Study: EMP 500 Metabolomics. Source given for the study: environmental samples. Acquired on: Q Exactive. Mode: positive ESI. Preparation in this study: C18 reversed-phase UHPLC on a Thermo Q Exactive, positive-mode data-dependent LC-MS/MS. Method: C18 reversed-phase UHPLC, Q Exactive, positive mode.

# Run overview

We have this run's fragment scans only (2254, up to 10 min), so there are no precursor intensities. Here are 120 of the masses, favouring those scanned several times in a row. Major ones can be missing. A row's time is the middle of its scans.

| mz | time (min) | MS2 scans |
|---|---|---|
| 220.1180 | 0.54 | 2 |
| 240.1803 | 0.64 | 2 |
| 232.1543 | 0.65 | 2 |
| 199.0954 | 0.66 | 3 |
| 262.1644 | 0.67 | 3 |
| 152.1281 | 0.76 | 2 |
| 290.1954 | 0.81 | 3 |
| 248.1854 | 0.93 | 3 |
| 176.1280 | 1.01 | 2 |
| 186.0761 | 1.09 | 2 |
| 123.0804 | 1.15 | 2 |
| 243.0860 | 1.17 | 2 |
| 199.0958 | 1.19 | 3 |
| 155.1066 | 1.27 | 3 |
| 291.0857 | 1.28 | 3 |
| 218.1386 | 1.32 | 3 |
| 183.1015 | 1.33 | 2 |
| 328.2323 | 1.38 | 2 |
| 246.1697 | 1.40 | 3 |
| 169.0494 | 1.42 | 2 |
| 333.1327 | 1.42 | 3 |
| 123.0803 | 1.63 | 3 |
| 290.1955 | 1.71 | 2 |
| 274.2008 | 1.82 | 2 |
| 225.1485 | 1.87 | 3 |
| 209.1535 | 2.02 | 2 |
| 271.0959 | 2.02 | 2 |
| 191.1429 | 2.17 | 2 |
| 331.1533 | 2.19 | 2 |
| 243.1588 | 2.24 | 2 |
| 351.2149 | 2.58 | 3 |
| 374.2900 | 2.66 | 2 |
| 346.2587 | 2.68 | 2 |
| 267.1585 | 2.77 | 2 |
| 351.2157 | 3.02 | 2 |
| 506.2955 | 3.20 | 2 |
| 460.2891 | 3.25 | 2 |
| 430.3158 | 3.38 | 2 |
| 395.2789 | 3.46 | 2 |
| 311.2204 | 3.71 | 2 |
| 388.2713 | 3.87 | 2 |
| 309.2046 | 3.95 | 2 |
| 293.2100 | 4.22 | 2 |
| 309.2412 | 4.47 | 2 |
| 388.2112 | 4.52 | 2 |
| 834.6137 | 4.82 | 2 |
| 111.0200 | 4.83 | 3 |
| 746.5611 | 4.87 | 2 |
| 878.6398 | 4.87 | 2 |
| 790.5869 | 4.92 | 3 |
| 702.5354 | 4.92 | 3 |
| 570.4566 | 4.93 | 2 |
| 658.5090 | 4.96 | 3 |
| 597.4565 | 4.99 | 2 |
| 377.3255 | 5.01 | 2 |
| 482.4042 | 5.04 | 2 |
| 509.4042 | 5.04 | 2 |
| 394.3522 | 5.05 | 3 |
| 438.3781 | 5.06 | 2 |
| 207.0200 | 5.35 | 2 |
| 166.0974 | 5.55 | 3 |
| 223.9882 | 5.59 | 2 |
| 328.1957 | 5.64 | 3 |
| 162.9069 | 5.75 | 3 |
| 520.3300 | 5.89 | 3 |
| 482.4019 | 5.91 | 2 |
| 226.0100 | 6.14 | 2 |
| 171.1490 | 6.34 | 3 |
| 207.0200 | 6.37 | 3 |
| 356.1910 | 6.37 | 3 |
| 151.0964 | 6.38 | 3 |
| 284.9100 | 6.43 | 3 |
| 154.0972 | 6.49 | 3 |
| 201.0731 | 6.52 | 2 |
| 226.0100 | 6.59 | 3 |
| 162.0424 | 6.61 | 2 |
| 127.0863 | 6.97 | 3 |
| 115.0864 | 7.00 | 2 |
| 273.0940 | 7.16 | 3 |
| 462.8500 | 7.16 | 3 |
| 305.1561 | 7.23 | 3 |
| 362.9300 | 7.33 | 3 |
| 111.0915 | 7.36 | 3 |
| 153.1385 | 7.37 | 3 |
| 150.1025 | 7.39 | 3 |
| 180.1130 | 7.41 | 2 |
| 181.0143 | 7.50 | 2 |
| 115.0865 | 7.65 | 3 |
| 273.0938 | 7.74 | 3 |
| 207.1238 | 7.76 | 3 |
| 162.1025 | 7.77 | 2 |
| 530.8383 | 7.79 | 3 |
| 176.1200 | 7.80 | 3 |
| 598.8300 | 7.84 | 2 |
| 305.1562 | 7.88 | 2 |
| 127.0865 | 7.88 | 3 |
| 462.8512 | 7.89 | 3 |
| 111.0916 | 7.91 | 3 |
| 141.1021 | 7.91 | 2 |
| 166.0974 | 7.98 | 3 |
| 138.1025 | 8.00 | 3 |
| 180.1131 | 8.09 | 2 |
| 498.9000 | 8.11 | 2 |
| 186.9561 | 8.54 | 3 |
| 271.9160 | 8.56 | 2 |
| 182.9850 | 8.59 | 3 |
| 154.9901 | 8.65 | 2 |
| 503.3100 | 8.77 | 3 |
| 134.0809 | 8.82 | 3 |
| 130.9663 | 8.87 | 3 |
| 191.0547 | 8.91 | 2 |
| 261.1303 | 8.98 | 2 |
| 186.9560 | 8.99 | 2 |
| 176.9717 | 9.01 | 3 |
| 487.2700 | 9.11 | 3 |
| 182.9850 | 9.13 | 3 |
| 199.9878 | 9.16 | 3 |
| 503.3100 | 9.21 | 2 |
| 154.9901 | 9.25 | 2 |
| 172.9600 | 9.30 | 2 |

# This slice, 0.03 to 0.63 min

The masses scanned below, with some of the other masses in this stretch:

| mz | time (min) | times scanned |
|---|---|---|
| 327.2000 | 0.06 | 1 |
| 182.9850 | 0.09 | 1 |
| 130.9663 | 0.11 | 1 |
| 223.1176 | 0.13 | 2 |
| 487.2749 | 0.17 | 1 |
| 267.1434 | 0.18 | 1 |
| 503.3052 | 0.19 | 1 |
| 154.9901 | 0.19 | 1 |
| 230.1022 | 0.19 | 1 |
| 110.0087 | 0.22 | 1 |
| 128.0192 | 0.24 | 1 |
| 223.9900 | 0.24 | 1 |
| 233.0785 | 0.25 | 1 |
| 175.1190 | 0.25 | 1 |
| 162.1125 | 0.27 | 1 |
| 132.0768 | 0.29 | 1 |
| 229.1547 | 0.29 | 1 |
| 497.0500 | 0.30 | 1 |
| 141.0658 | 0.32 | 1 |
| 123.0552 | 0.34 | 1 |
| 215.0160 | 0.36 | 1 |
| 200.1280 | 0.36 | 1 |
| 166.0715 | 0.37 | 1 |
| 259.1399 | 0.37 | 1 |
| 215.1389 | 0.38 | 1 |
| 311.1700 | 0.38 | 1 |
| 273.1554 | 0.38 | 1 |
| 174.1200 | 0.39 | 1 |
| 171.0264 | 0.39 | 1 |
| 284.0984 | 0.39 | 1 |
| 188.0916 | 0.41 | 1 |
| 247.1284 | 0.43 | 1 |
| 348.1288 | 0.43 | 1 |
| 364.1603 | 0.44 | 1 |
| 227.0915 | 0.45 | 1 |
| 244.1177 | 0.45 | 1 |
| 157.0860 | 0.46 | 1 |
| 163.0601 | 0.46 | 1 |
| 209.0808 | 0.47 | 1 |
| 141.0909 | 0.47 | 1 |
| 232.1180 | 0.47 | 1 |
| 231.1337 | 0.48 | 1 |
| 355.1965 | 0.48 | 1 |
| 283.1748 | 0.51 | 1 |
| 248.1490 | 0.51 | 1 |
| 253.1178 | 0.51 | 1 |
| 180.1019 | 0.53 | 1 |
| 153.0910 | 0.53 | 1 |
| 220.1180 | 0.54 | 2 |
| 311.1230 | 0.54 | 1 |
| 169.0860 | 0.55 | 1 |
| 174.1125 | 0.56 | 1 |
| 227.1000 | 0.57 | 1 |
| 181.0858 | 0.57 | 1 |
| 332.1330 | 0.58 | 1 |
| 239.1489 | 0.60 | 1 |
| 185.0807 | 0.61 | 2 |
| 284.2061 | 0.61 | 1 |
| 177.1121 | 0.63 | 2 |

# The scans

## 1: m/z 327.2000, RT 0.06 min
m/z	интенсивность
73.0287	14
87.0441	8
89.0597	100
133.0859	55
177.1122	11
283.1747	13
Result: [M+H]+ of C14H30O8, probably heptaethylene glycol, OCCOCCOCCOCCOCCOCCOCCO. (p = 0.74). Likely class: Organooxygen compounds.
Assigned peaks: 283.1747 = C12H27O7+ (C2H4O lost) | 177.1122 = C8H17O4+ (piece *CCOCCOCCOCCO) | 133.0859 = C6H13O3+ (piece *CCOCCOCCO) | 89.0597 = C4H9O2+ (piece *CCOCCO) | 87.0441 = C4H7O2+ | 73.0287 = C3H5O2+
Structure candidates for C14H30O8 [M+H]+, most likely first: 0.74 heptaethylene glycol, OCCOCCOCCOCCOCCOCCOCCO | 0.26 none of these

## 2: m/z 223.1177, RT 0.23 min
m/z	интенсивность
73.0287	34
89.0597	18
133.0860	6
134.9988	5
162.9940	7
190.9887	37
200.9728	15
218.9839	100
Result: The ion is C9H19O6+. Some main peaks are unassigned, so the spectrum may be mixed.

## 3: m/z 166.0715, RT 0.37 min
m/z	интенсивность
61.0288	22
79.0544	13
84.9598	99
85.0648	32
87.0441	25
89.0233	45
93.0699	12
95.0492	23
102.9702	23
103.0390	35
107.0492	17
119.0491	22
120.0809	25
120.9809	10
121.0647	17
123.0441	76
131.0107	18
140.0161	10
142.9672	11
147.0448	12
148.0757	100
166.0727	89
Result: Tentative composition C6H8N5O+. The call may need more than this one scan.

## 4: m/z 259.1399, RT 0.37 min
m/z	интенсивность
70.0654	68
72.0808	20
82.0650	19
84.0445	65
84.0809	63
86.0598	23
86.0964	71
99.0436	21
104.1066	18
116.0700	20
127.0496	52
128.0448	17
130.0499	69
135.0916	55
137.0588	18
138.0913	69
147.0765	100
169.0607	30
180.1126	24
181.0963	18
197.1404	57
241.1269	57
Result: Tentative composition C10H19N4O4+. (p = 0.79).
Assigned peaks: 197.1404 = C9H17N4O+ (CH2O3 lost) | 181.0963 = C9H13N2O2+ (CH6N2O2 lost) | 180.1126 = C9H14N3O+ (CH5NO3 lost) | 169.0607 = C7H9N2O3+ (C3H10N2O lost) | 147.0765 = C5H11N2O3+ | 138.0913 = C8H12NO+ | 137.0588 = C8H9O2+ | 135.0916 = C8H11N2+ | 130.0499 = C5H8NO3+ | 128.0448 = C4H6N3O2+ | 127.0496 = C5H7N2O2+ | 116.0700 = C5H10NO2+ | 104.1066 = C5H14NO+ | 99.0436 = C5H7O2+ | 86.0964 = C5H12N+ | 86.0598 = C4H8NO+ | 84.0809 = C5H10N+ | 84.0445 = C4H6NO+ | 82.0650 = C5H8N+ | 72.0808 = C4H10N+ | 70.0654 = C4H8N+

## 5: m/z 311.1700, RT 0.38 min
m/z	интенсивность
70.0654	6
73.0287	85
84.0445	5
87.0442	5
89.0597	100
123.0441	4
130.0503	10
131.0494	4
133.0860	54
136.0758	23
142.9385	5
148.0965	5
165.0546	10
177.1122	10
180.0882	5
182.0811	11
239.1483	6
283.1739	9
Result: [M+H]+ of C13H26O8; best candidate, uncertain: O=COCCOCCOCCOCCOCCOCCO. (p = 0.51).
Assigned peaks: 283.1739 = C12H27O7+ (CO lost) | 239.1483 = C10H23O6+ (C3H4O2 lost) | 177.1122 = C8H17O4+ | 165.0546 = C9H9O3+ | 133.0860 = C6H13O3+ | 131.0494 = C9H7O+ | 123.0441 = C7H7O2+ | 89.0597 = C4H9O2+ | 87.0442 = C4H7O2+ | 73.0287 = C3H5O2+
Structure candidates for C13H26O8 [M+H]+, most likely first: 0.51 O=COCCOCCOCCOCCOCCOCCO | 0.05 O=C(O)CCOCCOCCOCCOCCOCCO | 0.44 none of these

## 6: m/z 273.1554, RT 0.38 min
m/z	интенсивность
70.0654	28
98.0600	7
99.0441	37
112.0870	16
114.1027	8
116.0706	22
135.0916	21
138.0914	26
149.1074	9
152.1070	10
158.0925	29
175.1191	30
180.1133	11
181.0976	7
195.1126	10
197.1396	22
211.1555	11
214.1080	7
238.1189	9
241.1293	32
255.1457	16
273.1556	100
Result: Ion C11H21N4O4+, likely [M+H]+ of C11H20N4O4; structure open. (p = 0.95). Likely class: Carboxylic acids and derivatives.
Assigned peaks: 273.1556 = C11H21N4O4+ precursor | 255.1457 = C11H19N4O3+ (H2O lost) | 241.1293 = C10H17N4O3+ (CH4O lost) | 238.1189 = C11H16N3O3+ (H2O + NH3 lost) | 214.1080 = C10H16NO4+ (CH5N3 lost) | 211.1555 = C10H19N4O+ (CH2O3 lost) | 197.1396 = C9H17N4O+ (C2H4O3 lost) | 195.1126 = C10H15N2O2+ (CH6N2O2 lost) | 181.0976 = C9H13N2O2+ (C2H8N2O2 lost) | 180.1133 = C9H14N3O+ (C2H7NO3 lost) | 175.1191 = C6H15N4O2+ (C5H6O2 lost) | 158.0925 = C6H12N3O2+ | 152.1070 = C9H14NO+ | 149.1074 = C9H13N2+ | 138.0914 = C8H12NO+ | 135.0916 = C8H11N2+ | 116.0706 = C5H10NO2+ | 114.1027 = C5H12N3+ | 112.0870 = C5H10N3+ | 99.0441 = C5H7O2+ | 98.0600 = C5H8NO+ | 70.0654 = C4H8N+
Structure candidates for C11H20N4O4 [M+H]+, most likely first: 0.12 CC(=O)CCC(=O)NC(CCCNC(=N)N)C(=O)O (in silico) | 0.88 none of these

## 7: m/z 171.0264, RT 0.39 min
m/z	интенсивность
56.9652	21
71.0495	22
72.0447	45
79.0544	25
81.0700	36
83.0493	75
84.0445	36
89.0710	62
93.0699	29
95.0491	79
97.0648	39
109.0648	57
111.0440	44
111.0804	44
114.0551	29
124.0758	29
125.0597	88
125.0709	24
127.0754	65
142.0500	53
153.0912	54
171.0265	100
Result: Small ions: 71.0495 C4H7O+.

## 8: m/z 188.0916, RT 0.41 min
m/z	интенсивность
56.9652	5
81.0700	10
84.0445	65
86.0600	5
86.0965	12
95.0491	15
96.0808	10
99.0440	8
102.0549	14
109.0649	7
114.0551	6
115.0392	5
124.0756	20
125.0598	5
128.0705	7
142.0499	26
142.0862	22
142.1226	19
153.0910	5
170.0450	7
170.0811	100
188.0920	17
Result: Ion C8H14NO4+, likely [M+H]+ of C8H13NO4; structure open. (p = 0.76).
Assigned peaks: 188.0920 = C8H14NO4+ precursor | 170.0811 = C8H12NO3+ (H2O lost) | 142.0862 = C7H12NO2+ (CH2O2 lost) | 142.0499 = C6H8NO3+ (C2H6O lost) | 128.0705 = C6H10NO2+ (C2H4O2 lost) | 125.0598 = C7H9O2+ (CH5NO2 lost) | 124.0756 = C7H10NO+ (CH2O2 + H2O lost) | 115.0392 = C5H7O3+ (C3H7NO lost) | 114.0551 = C5H8NO2+ (C3H6O2 lost) | 109.0649 = C7H9O+ (CH5NO3 lost) | 102.0549 = C4H8NO2+ (C4H6O2 lost) | 99.0440 = C5H7O2+ (C3H7NO2 lost) | 96.0808 = C6H10N+ (C2H4O4 lost) | 95.0491 = C6H7O+ (C2H7NO3 lost) | 86.0965 = C5H12N+ | 86.0600 = C4H8NO+ | 84.0445 = C4H6NO+ | 81.0700 = C6H9+

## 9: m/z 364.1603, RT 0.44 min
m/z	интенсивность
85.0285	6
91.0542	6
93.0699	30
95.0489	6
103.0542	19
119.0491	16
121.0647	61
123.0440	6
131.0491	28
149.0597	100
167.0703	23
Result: Level 3: C15H22O9 | [M+NH4]+ | aucubin or isomer | OCC1=CC(O)C2C=COC(OC3OC(CO)C(O)C(O)C3O)C12. (Lipids and lipid-like molecules > Prenol lipids).
Assigned peaks: 167.0703 = C9H11O3+ | 149.0597 = C9H9O2+ | 131.0491 = C9H7O+ | 123.0440 = C7H7O2+ | 121.0647 = C8H9O+ | 119.0491 = C8H7O+ | 103.0542 = C8H7+ | 95.0489 = C6H7O+ | 93.0699 = C7H9+ | 91.0542 = C7H7+ | 85.0285 = C4H5O2+

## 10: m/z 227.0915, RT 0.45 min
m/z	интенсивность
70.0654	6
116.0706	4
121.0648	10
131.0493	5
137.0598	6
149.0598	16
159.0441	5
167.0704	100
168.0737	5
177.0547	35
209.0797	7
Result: Ion C11H15O5+, likely [M+H]+ of C11H14O5; structure open. (p = 0.98).
Assigned peaks: 209.0797 = C11H13O4+ (H2O lost) | 177.0547 = C10H9O3+ | 167.0704 = C9H11O3+ (C2H4O2 lost) | 159.0441 = C10H7O2+ | 149.0598 = C9H9O2+ (C2H6O3 lost) | 137.0598 = C8H9O2+ (C3H6O3 lost) | 131.0493 = C9H7O+ | 121.0648 = C8H9O+

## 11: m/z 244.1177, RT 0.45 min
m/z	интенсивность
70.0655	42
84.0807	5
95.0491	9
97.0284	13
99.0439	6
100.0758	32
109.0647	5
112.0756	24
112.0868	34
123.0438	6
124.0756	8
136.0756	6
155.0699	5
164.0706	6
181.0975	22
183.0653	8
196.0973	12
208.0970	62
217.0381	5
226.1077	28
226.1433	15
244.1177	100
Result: The ion is C11H18NO5+. (p = 0.99).
Assigned peaks: 244.1177 = C11H18NO5+ precursor | 226.1077 = C11H16NO4+ (H2O lost) | 208.0970 = C11H14NO3+ (2 H2O lost) | 196.0973 = C10H14NO3+ (CH4O2 lost) | 183.0653 = C9H11O4+ (C2H7NO lost) | 164.0706 = C9H10NO2+ | 155.0699 = C8H11O3+ (C3H7NO2 lost) | 136.0756 = C8H10NO+ | 124.0756 = C7H10NO+ | 123.0438 = C7H7O2+ | 112.0756 = C6H10NO+ | 109.0647 = C7H9O+ | 100.0758 = C5H10NO+ | 99.0439 = C5H7O2+ | 97.0284 = C5H5O2+ | 95.0491 = C6H7O+ | 84.0807 = C5H10N+ | 70.0655 = C4H8N+

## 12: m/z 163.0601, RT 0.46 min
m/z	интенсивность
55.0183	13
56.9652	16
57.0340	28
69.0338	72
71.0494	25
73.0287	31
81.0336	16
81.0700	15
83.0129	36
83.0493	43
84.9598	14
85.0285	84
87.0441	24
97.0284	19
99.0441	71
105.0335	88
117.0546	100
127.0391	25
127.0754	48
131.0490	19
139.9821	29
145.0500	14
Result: The ion is C6H11O5+. (p = 1.00).
Assigned peaks: 145.0500 = C6H9O4+ (H2O lost) | 127.0391 = C6H7O3+ (2 H2O lost) | 117.0546 = C5H9O3+ (CH2O2 lost) | 99.0441 = C5H7O2+ (CH2O2 + H2O lost) | 97.0284 = C5H5O2+ | 87.0441 = C4H7O2+ (C2H4O3 lost) | 85.0285 = C4H5O2+ (C2H6O3 lost) | 83.0493 = C5H7O+ (CH4O4 lost) | 83.0129 = C4H3O2+ | 81.0336 = C5H5O+ | 73.0287 = C3H5O2+ (C3H6O3 lost) | 71.0494 = C4H7O+ (C2H4O4 lost) | 69.0338 = C4H5O+ (C2H6O4 lost) | 57.0340 = C3H5O+ | 55.0183 = C3H3O+

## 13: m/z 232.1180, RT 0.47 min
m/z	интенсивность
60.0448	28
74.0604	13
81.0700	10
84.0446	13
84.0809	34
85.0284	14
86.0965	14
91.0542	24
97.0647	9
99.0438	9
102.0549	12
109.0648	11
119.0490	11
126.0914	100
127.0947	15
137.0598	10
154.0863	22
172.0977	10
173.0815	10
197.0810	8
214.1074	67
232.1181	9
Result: Ion C10H18NO5+, likely [M+H]+ of C10H17NO5; structure open. (p = 0.92).
Assigned peaks: 232.1181 = C10H18NO5+ precursor | 214.1074 = C10H16NO4+ (H2O lost) | 197.0810 = C10H13O4+ (H2O + NH3 lost) | 173.0815 = C8H13O4+ (C2H5NO lost) | 172.0977 = C8H14NO3+ (C2H4O2 lost) | 154.0863 = C8H12NO2+ (C2H6O3 lost) | 137.0598 = C8H9O2+ | 126.0914 = C7H12NO+ | 119.0490 = C8H7O+ | 109.0648 = C7H9O+ | 102.0549 = C4H8NO2+ | 99.0438 = C5H7O2+ | 97.0647 = C6H9O+ | 91.0542 = C7H7+ | 86.0965 = C5H12N+ | 85.0284 = C4H5O2+ | 84.0809 = C5H10N+ | 84.0446 = C4H6NO+ | 81.0700 = C6H9+ | 74.0604 = C3H8NO+ | 60.0448 = C2H6NO+

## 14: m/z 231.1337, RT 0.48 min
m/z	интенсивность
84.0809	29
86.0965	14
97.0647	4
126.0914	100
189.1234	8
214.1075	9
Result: [M+H]+ of C10H18N2O4, probably N,N'-Diacetyl-lysine, CC(=O)NCCCCC(NC(C)=O)C(=O)O. (p = 0.73). Likely class: Carboxylic acids and derivatives.
Assigned peaks: 214.1075 = C10H16NO4+ (NH3 lost) | 189.1234 = C8H17N2O3+ (C2H2O lost) | 126.0914 = C7H12NO+ | 97.0647 = C6H9O+ | 86.0965 = C5H12N+ | 84.0809 = C5H10N+
Structure candidates for C10H18N2O4 [M+H]+, most likely first: 0.73 N,N'-Diacetyl-lysine, CC(=O)NCCCCC(NC(C)=O)C(=O)O | 0.27 none of these

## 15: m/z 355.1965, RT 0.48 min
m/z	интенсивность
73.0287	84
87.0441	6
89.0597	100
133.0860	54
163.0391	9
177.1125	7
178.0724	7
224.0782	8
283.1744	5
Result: Ion C15H31O9+, likely [M+H]+ of C15H30O9; structure open. (p = 0.97). Likely class: Carboxylic acids and derivatives.
Assigned peaks: 283.1744 = C12H27O7+ (C3H4O2 lost) | 177.1125 = C8H17O4+ | 163.0391 = C9H7O3+ | 133.0860 = C6H13O3+ | 89.0597 = C4H9O2+ | 87.0441 = C4H7O2+ | 73.0287 = C3H5O2+
Structure candidates for C15H30O9 [M+H]+, most likely first: 0.22 O=COCCOCCOCCOCCOCCOCCOCCO (in silico) | 0.78 none of these

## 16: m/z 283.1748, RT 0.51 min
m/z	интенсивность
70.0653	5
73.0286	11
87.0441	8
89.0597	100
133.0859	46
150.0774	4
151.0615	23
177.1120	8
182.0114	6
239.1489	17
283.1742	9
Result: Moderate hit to Hexaethylene glycol, OCCOCCOCCOCCOCCOCCO; C12H26O7 as [M+H]+. The formula is firmer than the structure. (Organooxygen compounds).
Assigned peaks: 283.1742 = C12H27O7+ precursor | 239.1489 = C10H23O6+ (C2H4O lost) | 177.1120 = C8H17O4+ | 133.0859 = C6H13O3+ | 89.0597 = C4H9O2+ | 87.0441 = C4H7O2+

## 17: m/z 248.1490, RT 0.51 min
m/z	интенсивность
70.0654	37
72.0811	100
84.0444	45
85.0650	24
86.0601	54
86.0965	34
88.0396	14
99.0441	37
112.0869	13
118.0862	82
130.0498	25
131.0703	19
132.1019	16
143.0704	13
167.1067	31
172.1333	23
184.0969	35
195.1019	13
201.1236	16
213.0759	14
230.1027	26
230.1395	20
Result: Ion C11H22NO5+, likely [M+H]+ of C11H21NO5; structure open. (p = 0.98). Likely class: Carboxylic acids and derivatives.
Assigned peaks: 230.1395 = C11H20NO4+ (H2O lost) | 195.1019 = C11H15O3+ (2 H2O + NH3 lost) | 184.0969 = C9H14NO3+ | 172.1333 = C9H18NO2+ (C2H4O3 lost) | 167.1067 = C10H15O2+ | 143.0704 = C7H11O3+ | 132.1019 = C6H14NO2+ | 131.0703 = C6H11O3+ | 130.0498 = C5H8NO3+ | 118.0862 = C5H12NO2+ | 99.0441 = C5H7O2+ | 88.0396 = C3H6NO2+ | 86.0965 = C5H12N+ | 86.0601 = C4H8NO+ | 85.0650 = C5H9O+ | 84.0444 = C4H6NO+ | 72.0811 = C4H10N+ | 70.0654 = C4H8N+

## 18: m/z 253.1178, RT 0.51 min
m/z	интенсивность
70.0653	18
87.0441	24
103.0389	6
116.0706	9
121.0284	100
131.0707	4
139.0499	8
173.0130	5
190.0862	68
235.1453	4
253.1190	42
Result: Ion C12H17N2O4+, likely [M+H]+ of C12H16N2O4; structure open. (p = 0.97).
Assigned peaks: 253.1190 = C12H17N2O4+ precursor | 190.0862 = C11H12NO2+ (CH5NO2 lost) | 139.0499 = C6H7N2O2+ | 131.0707 = C6H11O3+ | 121.0284 = C7H5O2+ | 116.0706 = C5H10NO2+ | 103.0389 = C4H7O3+ | 87.0441 = C4H7O2+ | 70.0653 = C4H8N+
Structure candidates for C12H16N2O4 [M+H]+, most likely first: 0.13 NC(CCCNC(=O)c1cccc(O)c1)C(=O)O (in silico) | 0.07 NC(CCCNC(=O)c1ccccc1O)C(=O)O (in silico) | 0.03 5-amino-2-[(2-hydroxybenzoyl)amino]pentanoic acid, NCCCC(NC(=O)c1ccccc1O)C(=O)O | 0.77 none of these

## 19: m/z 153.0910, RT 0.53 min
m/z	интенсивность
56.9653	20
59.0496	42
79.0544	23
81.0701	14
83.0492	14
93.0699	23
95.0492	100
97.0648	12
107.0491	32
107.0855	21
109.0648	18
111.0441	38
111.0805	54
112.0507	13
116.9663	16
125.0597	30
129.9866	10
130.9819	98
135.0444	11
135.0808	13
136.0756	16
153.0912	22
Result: The ion is C9H13O2+. (p = 1.00).
Assigned peaks: 153.0912 = C9H13O2+ precursor | 135.0808 = C9H11O+ (H2O lost) | 125.0597 = C7H9O2+ (C2H4 lost) | 111.0805 = C7H11O+ (C2H2O lost) | 111.0441 = C6H7O2+ (C3H6 lost) | 109.0648 = C7H9O+ (C2H4O lost) | 107.0855 = C8H11+ (CH2O2 lost) | 107.0491 = C7H7O+ (C2H6O lost) | 97.0648 = C6H9O+ (C3H4O lost) | 95.0492 = C6H7O+ (C3H6O lost) | 93.0699 = C7H9+ (C2H4O2 lost) | 83.0492 = C5H7O+ (C4H6O lost) | 81.0701 = C6H9+ (C3H4O2 lost) | 79.0544 = C6H7+ (C3H6O2 lost) | 59.0496 = C3H7O+ (C6H6O lost)

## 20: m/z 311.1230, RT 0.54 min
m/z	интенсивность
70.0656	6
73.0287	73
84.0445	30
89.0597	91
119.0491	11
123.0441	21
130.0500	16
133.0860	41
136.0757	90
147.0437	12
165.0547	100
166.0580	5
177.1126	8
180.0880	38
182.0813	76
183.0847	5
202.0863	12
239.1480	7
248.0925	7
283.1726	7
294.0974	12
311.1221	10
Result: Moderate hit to Glutamyltyrosine, NC(CCC(O)=NC(Cc1ccc(O)cc1)C(=O)O)C(=O)O; C14H18N2O6 as [M+H]+. The formula is firmer than the structure.
Assigned peaks: 311.1221 = C14H19N2O6+ precursor | 294.0974 = C14H16NO6+ (NH3 lost) | 248.0925 = C13H14NO4+ (CH5NO2 lost) | 202.0863 = C12H12NO2+ | 182.0813 = C9H12NO3+ | 165.0547 = C9H9O3+ | 147.0437 = C9H7O2+ | 136.0757 = C8H10NO+ | 130.0500 = C5H8NO3+ | 123.0441 = C7H7O2+ | 119.0491 = C8H7O+ | 84.0445 = C4H6NO+

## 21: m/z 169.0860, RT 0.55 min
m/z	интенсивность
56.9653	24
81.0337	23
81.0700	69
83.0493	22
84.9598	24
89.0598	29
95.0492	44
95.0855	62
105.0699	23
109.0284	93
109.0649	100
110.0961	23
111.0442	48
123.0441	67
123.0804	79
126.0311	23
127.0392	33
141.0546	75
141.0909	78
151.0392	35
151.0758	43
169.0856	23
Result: Best formula C9H12O3 as [M+H]+; not identified further.
Assigned peaks: 169.0856 = C9H13O3+ precursor | 151.0758 = C9H11O2+ (H2O lost) | 141.0909 = C8H13O2+ (CO lost) | 141.0546 = C7H9O3+ (C2H4 lost) | 127.0392 = C6H7O3+ (C3H6 lost) | 126.0311 = C6H6O3+• | 123.0804 = C8H11O+ (CH2O2 lost) | 123.0441 = C7H7O2+ (C2H6O lost) | 111.0442 = C6H7O2+ (C3H6O lost) | 109.0649 = C7H9O+ (C2H4O2 lost) | 109.0284 = C6H5O2+ (C3H8O lost) | 105.0699 = C8H9+ (CH2O2 + H2O lost) | 95.0855 = C7H11+ (C2H2O3 lost) | 95.0492 = C6H7O+ (C3H6O2 lost) | 89.0598 = C4H9O2+ (C5H4O lost) | 83.0493 = C5H7O+ (C4H6O2 lost) | 81.0700 = C6H9+ (C3H4O3 lost) | 81.0337 = C5H5O+ (C4H8O2 lost)

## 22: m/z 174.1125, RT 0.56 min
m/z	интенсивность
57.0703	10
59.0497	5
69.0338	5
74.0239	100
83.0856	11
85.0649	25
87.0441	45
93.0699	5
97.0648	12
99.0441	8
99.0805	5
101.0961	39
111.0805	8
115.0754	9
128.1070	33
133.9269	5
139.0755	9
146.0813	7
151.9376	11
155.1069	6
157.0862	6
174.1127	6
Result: Ion C8H16NO3+, likely [M+H]+ of C8H15NO3; structure open. (p = 0.99). Likely class: Carboxylic acids and derivatives.
Assigned peaks: 174.1127 = C8H16NO3+ precursor | 157.0862 = C8H13O3+ (NH3 lost) | 146.0813 = C6H12NO3+ (C2H4 lost) | 139.0755 = C8H11O2+ (H2O + NH3 lost) | 128.1070 = C7H14NO+ (CH2O2 lost) | 115.0754 = C6H11O2+ (C2H5NO lost) | 111.0805 = C7H11O+ (CH5NO2 lost) | 101.0961 = C6H13O+ (C2H3NO2 lost) | 99.0805 = C6H11O+ (C2H5NO2 lost) | 99.0441 = C5H7O2+ (C3H9NO lost) | 97.0648 = C6H9O+ (C2H7NO2 lost) | 93.0699 = C7H9+ | 87.0441 = C4H7O2+ (C4H9NO lost) | 85.0649 = C5H9O+ (C3H7NO2 lost) | 83.0856 = C6H11+ (C2H5NO3 lost) | 74.0239 = C2H4NO2+ | 69.0338 = C4H5O+ | 59.0497 = C3H7O+ | 57.0703 = C4H9+
Structure candidates for C8H15NO3 [M+H]+, most likely first: 0.12 2-amino-4-oxooctanoic acid, CCCCC(=O)CC(N)C(=O)O | 0.04 CC(C)CC(=O)CC(N)C(=O)O (in silico) | 0.84 none of these

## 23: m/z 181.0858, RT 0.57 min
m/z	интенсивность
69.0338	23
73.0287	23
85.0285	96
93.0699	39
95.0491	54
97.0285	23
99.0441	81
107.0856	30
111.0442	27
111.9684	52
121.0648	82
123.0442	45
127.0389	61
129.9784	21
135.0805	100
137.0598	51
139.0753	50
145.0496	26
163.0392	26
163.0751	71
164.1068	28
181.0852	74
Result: The ion is best explained as C10H13O3+.
Assigned peaks: 181.0852 = C10H13O3+ precursor | 163.0751 = C10H11O2+ (H2O lost) | 139.0753 = C8H11O2+ (C2H2O lost) | 137.0598 = C8H9O2+ (C2H4O lost) | 135.0805 = C9H11O+ (CH2O2 lost) | 127.0389 = C6H7O3+ (C4H6 lost) | 123.0442 = C7H7O2+ (C3H6O lost) | 121.0648 = C8H9O+ (C2H4O2 lost) | 111.0442 = C6H7O2+ (C4H6O lost) | 107.0856 = C8H11+ (C2H2O3 lost) | 99.0441 = C5H7O2+ (C5H6O lost) | 97.0285 = C5H5O2+ (C5H8O lost) | 95.0491 = C6H7O+ (C4H6O2 lost) | 93.0699 = C7H9+ (C3H4O3 lost) | 85.0285 = C4H5O2+ (C6H8O lost) | 73.0287 = C3H5O2+ | 69.0338 = C4H5O+

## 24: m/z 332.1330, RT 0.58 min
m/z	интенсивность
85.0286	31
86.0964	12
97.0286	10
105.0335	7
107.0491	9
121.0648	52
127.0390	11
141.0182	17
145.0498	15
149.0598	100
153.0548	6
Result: Ion C14H22NO8+, likely [M+NH4]+ of C14H18O8; structure open. (p = 0.94).
Assigned peaks: 153.0548 = C8H9O3+ | 149.0598 = C9H9O2+ | 145.0498 = C6H9O4+ | 141.0182 = C6H5O4+ | 127.0390 = C6H7O3+ | 121.0648 = C8H9O+ | 107.0491 = C7H7O+ | 105.0335 = C7H5O+ | 97.0286 = C5H5O2+ | 85.0286 = C4H5O2+

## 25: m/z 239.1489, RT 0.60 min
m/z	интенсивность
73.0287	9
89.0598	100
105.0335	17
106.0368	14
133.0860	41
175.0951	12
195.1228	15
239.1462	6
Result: The ion is C10H23O6+. (p = 1.00). Likely class: Organooxygen compounds. May be an in-source fragment.
Assigned peaks: 239.1462 = C10H23O6+ precursor | 195.1228 = C8H19O5+ (C2H4O lost) | 133.0860 = C6H13O3+ | 105.0335 = C7H5O+ | 89.0598 = C4H9O2+ | 73.0287 = C3H5O2+

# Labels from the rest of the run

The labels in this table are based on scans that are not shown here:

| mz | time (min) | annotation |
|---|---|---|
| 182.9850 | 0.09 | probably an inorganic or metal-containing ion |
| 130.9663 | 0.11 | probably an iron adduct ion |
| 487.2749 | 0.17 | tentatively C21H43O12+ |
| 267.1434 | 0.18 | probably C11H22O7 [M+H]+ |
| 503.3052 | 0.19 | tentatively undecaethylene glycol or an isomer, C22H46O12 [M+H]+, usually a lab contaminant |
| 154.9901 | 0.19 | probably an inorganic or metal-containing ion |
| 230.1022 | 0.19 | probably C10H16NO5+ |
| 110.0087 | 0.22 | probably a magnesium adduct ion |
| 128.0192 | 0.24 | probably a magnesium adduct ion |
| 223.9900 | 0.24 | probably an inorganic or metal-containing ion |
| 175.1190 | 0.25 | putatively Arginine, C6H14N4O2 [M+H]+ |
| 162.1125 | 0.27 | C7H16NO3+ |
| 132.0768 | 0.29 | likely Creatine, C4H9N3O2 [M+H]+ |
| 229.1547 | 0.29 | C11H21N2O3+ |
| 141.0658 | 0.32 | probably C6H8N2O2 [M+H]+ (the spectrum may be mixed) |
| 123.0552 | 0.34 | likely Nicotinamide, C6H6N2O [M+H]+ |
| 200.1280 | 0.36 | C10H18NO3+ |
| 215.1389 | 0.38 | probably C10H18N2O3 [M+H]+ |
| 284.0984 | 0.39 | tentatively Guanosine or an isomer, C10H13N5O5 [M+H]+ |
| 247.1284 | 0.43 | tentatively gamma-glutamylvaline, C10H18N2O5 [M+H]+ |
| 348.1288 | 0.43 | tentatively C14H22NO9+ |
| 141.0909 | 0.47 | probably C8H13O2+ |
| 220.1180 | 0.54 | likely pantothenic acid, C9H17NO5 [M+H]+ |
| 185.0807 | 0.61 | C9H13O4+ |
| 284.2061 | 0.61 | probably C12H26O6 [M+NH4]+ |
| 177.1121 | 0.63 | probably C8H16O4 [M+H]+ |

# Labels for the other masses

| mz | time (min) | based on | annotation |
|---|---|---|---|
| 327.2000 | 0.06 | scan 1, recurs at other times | likely heptaethylene glycol, C14H30O8 [M+H]+, usually a lab contaminant (perhaps background, or a peak's tail) |
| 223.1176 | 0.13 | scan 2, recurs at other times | probably C9H19O6+ (the spectrum may be mixed) (perhaps background, or a peak's tail) |
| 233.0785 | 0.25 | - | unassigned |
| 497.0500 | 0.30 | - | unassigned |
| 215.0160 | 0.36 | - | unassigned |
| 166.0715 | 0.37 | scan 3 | tentatively C6H8N5O+ |
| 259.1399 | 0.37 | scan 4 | tentatively C10H19N4O4+ |
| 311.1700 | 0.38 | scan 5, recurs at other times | tentatively O=COCCOCCOCCOCCOCCOCCO, C13H26O8 [M+H]+, usually a lab contaminant (perhaps background, or a peak's tail) |
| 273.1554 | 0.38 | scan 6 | probably C11H20N4O4 [M+H]+ |
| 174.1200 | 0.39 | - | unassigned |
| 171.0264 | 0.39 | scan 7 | unassigned |
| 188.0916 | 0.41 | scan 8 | probably C8H13NO4 [M+H]+ |
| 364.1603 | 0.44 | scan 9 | tentatively aucubin or an isomer, C15H22O9 [M+NH4]+ |
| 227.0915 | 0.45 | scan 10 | probably C11H14O5 [M+H]+ |
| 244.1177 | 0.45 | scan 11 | C11H18NO5+ |
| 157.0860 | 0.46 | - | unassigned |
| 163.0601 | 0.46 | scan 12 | C6H11O5+ |
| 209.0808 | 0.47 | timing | probably [M+H-H2O]+ of the molecule that gives 227.0915 (C11H14O5) |
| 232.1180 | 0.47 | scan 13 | probably C10H17NO5 [M+H]+ |
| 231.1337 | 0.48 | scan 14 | likely N,N'-Diacetyl-lysine, C10H18N2O4 [M+H]+ |
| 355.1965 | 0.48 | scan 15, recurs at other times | probably C15H30O9 [M+H]+ (perhaps background, or a peak's tail) |
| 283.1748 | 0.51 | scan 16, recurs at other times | tentatively Hexaethylene glycol or an isomer, C12H26O7 [M+H]+, usually a lab contaminant (perhaps background, or a peak's tail) |
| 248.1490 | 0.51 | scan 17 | probably C11H21NO5 [M+H]+ |
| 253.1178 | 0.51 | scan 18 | probably C12H16N2O4 [M+H]+ |
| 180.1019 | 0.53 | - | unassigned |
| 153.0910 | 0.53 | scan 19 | C9H13O2+ |
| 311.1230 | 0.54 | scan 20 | tentatively Glutamyltyrosine or an isomer, C14H18N2O6 [M+H]+ |
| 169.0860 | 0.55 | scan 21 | probably C9H12O3 [M+H]+ |
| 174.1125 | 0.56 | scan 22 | probably C8H15NO3 [M+H]+ |
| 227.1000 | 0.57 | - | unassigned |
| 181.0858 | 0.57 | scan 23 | C10H13O3+ |
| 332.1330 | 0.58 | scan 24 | probably C14H18O8 [M+NH4]+ |
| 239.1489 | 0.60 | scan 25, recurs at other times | C10H23O6+ (perhaps background, or a peak's tail) |

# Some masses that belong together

- At 0.45 min, 2 masses probably come from one molecule, C11H14O5: 227.0915 [M+H]+ and 209.0808 [M+H-H2O]+.